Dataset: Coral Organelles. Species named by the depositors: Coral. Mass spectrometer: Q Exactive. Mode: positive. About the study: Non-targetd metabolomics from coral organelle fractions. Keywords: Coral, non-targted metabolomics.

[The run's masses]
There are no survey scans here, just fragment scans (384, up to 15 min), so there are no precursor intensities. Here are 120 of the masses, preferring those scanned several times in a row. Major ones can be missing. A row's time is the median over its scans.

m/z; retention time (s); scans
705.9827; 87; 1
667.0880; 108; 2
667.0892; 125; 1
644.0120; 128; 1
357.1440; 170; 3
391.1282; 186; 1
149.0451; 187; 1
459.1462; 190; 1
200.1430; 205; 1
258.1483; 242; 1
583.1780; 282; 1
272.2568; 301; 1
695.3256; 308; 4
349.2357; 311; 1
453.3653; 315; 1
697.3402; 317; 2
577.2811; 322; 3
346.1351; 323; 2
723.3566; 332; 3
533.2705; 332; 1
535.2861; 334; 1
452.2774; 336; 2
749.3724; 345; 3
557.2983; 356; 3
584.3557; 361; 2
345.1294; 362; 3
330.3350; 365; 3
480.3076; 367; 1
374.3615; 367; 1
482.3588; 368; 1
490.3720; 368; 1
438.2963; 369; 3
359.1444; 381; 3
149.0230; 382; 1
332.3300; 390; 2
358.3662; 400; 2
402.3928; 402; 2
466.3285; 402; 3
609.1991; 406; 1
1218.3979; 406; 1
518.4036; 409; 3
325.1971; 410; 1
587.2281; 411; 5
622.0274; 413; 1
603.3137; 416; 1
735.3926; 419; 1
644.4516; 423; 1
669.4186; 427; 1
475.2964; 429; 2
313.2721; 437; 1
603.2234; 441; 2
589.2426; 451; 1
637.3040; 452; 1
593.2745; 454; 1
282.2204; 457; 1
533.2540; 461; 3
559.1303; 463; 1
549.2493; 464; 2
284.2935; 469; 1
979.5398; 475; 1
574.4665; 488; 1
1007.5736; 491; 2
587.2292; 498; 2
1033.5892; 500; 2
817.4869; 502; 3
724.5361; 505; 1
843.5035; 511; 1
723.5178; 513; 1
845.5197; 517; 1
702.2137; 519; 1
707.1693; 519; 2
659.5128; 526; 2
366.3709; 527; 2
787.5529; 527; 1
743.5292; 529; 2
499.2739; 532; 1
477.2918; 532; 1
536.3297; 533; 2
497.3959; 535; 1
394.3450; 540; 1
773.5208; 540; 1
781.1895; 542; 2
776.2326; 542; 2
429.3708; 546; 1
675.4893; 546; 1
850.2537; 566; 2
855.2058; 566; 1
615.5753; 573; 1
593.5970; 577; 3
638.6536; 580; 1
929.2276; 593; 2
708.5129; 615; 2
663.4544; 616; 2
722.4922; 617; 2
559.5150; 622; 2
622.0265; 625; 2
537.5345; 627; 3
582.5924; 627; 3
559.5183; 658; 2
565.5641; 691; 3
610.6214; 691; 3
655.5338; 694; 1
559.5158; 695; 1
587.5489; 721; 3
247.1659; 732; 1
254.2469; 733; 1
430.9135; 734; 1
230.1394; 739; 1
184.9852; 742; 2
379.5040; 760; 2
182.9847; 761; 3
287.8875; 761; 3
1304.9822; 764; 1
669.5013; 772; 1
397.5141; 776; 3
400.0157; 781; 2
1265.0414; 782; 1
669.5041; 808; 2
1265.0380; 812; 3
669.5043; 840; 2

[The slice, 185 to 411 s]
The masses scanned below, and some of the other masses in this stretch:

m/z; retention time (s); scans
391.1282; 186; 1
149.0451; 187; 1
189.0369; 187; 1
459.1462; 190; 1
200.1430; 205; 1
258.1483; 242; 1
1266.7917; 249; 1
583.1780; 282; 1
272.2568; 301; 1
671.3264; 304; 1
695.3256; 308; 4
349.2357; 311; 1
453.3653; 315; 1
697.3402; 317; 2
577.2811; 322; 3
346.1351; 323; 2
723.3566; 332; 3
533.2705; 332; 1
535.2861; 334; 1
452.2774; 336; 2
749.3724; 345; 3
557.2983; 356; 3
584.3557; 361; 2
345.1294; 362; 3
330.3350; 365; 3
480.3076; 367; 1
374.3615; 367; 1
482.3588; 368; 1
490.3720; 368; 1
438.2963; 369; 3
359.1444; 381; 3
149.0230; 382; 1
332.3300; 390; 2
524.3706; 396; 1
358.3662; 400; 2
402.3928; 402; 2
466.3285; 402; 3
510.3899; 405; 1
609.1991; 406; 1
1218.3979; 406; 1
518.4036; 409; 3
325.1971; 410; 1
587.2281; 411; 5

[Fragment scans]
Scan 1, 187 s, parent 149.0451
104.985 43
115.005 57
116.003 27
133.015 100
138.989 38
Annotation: Tentative composition C6H13S2+. Some main peaks are unassigned, so the spectrum may be mixed.

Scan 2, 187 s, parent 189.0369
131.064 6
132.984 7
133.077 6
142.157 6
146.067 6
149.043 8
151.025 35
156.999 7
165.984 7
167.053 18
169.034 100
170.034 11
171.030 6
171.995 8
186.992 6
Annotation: Composition C5H10NaO6+; not identified further. This ion alone may not settle the call. Some main peaks are unassigned, so the spectrum may be mixed.

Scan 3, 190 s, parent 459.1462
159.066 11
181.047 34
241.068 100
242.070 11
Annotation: Composition C18H28NaO12+; not identified further.
Peak formulas, by exact mass: 159.066 = C7H11O4+; 181.047 = C7H10NaO4+; 241.068 = C9H14NaO6+

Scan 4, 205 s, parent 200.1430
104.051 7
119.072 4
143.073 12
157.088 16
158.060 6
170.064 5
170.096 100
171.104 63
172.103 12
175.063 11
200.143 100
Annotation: Tentative composition C14H18N+. This spectrum alone may not be enough to confirm it.
Peak formulas, by exact mass: 143.073 = C10H9N+•; 170.096 = C12H12N+; 171.104 = C12H13N+•; 200.143 = C14H18N+ precursor

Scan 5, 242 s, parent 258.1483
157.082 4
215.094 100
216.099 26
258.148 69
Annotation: Tentative composition C16H20NO2+. This scan alone may not settle the call.
Peak formulas, by exact mass: 215.094 = C13H13NO2+•; 258.148 = C16H20NO2+ precursor

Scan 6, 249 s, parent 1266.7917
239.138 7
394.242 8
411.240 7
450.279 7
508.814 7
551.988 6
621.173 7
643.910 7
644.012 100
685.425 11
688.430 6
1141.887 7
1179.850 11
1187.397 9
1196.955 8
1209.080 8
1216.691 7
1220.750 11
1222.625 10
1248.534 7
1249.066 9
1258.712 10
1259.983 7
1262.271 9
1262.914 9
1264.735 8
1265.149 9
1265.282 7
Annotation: Precursor loses C2H6O to 1220.750.

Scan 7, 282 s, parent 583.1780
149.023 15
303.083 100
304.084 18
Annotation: Composition C28H32NaO12+; not identified further.

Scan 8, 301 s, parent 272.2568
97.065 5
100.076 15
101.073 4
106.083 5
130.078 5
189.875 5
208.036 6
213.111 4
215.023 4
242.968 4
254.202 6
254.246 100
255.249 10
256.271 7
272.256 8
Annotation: Precursor loses H2O to 254.246.

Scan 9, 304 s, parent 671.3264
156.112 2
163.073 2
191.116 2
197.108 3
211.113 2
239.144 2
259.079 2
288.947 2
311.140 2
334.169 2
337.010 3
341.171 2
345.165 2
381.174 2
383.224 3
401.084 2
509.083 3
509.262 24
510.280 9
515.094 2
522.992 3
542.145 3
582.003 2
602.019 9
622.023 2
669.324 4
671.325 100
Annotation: Tentative composition C31H52NaO14+. This scan alone may not settle the call.

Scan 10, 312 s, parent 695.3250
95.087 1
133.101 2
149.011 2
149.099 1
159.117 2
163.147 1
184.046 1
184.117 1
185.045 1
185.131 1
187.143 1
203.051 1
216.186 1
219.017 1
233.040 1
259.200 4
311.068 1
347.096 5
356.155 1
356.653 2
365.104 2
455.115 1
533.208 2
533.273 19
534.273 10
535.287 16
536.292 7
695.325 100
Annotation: Composition C33H52NaO14+; not identified further.
Peak formulas, by exact mass: 133.101 = C10H13+; 159.117 = C12H15+; 185.045 = C8H9O5+; 365.104 = C12H22NaO11+; 455.115 = C18H24NaO12+; 533.273 = C27H42NaO9+; 535.287 = C27H44NaO9+; 695.325 = C33H52NaO14+ precursor

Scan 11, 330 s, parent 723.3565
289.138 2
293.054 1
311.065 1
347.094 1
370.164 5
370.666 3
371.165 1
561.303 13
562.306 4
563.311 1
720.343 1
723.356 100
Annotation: Likely formula C35H56O14 ([M+Na]+, ion C35H56NaO14+).
Peak formulas, by exact mass: 347.094 = C12H20NaO10+; 370.164 = C18H26O8+•; 561.303 = C29H46NaO9+; 723.356 = C35H56NaO14+ precursor

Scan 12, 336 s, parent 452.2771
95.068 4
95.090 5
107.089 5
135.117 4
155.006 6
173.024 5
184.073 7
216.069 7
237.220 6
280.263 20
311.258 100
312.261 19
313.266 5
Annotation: Composition C21H43NO7P+; not identified further. Likely class: Glycerophospholipids.
Peak formulas, by exact mass: 135.117 = C10H15+; 184.073 = C5H15NO4P+; 280.263 = C18H34NO+; 311.258 = C19H35O3+

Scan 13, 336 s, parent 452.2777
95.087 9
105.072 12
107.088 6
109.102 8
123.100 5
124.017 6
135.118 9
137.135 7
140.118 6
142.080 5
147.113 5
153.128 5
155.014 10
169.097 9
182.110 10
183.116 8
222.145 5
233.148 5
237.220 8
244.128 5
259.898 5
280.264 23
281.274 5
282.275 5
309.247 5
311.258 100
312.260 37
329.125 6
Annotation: Lipid: LPE 16:1 (C21H42NO7P, [M+H]+).
Peak formulas, by exact mass: 109.102 = C8H13+; 153.128 = C10H17O+; 280.264 = C18H34NO+; 311.258 = C19H35O3+

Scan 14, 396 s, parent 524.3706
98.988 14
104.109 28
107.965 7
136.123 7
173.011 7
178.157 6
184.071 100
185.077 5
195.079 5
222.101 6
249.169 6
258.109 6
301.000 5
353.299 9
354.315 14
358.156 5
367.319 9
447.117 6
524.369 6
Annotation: Composition C26H55NO7P+; not identified further.

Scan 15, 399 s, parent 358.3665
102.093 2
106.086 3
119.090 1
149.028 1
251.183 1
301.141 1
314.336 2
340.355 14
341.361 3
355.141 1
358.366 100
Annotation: Precursor loses H2O to 340.355. Fragments with one fitting formula: 106.086 C4H12NO2+.

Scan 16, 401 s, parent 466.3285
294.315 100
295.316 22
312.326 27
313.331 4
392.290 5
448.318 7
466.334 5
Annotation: Likely formula C23H48NO6P ([M+H]+, ion C23H49NO6P+).
Peak formulas, by exact mass: 294.315 = C20H40N+; 312.326 = C20H42NO+; 448.318 = C23H47NO5P+; 466.334 = C23H49NO6P+ precursor
Ranked candidates for C23H48NO6P [M+H]+: CCCCCCCCC=CCCCCCCCCNCCOP(=O)(O)OCC(O)CO (in silico), p=9%; not listed, p=91%

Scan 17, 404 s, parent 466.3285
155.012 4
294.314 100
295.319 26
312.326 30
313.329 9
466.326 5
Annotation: LPE O-18:1, C23H48NO6P, [M+H]+ (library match). The chain is known only by its carbons and double bonds.
Peak formulas, by exact mass: 312.326 = C20H42NO+; 466.326 = C23H49NO6P+ precursor

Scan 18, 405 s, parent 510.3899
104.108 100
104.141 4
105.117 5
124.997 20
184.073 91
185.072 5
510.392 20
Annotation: Likely formula C26H56NO6P ([M+H]+, ion C26H57NO6P+). Likely class: Glycerophospholipids. This scan alone may not settle the call.
Peak formulas, by exact mass: 104.108 = C5H14NO+; 184.073 = C5H15NO4P+; 510.392 = C26H57NO6P+ precursor

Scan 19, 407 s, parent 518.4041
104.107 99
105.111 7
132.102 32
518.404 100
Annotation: Tentatively LDGCC 18:0, CCCCCCCCCCCCCCCCCC(=O)OCC(O)COC(OCC[N+](C)(C)C)C(=O)[O-] or a related isomer (C28H55NO7, [M+H]+).
Peak formulas, by exact mass: 104.107 = C5H14NO+; 132.102 = C6H14NO2+; 518.404 = C28H56NO7+ precursor

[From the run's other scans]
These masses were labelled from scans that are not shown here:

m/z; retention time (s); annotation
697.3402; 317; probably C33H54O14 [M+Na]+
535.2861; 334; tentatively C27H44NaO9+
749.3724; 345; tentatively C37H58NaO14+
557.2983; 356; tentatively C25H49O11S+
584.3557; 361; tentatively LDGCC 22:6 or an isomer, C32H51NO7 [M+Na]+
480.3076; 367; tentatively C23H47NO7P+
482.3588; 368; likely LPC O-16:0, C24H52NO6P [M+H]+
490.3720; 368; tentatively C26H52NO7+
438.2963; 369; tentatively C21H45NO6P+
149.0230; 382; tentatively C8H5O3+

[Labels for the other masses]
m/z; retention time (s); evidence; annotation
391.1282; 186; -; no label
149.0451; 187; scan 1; tentatively C6H13S2+ (the spectrum may be mixed)
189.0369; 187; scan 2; probably C5H10NaO6+ (the spectrum may be mixed)
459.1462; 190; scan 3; C18H28NaO12+
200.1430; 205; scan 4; tentatively C14H18N+
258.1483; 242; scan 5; tentatively C16H20NO2+
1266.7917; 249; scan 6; no label
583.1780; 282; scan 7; probably C28H32NaO12+
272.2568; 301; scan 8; no label
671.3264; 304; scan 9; tentatively C31H52NaO14+
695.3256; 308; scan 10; C33H52NaO14+
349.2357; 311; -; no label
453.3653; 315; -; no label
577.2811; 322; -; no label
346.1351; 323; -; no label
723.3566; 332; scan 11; probably C35H56O14 [M+Na]+
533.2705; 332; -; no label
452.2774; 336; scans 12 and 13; LPE 16:1, C21H42NO7P [M+H]+
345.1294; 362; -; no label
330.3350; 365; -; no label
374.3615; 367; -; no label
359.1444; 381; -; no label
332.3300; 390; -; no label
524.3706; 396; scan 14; probably C26H55NO7P+
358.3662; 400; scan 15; no label
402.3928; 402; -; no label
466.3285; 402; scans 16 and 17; putatively LPE O-18:1, C23H48NO6P [M+H]+
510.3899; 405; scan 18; probably C26H56NO6P [M+H]+
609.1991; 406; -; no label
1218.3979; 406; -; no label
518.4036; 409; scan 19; tentatively LDGCC 18:0 or an isomer, C28H55NO7 [M+H]+
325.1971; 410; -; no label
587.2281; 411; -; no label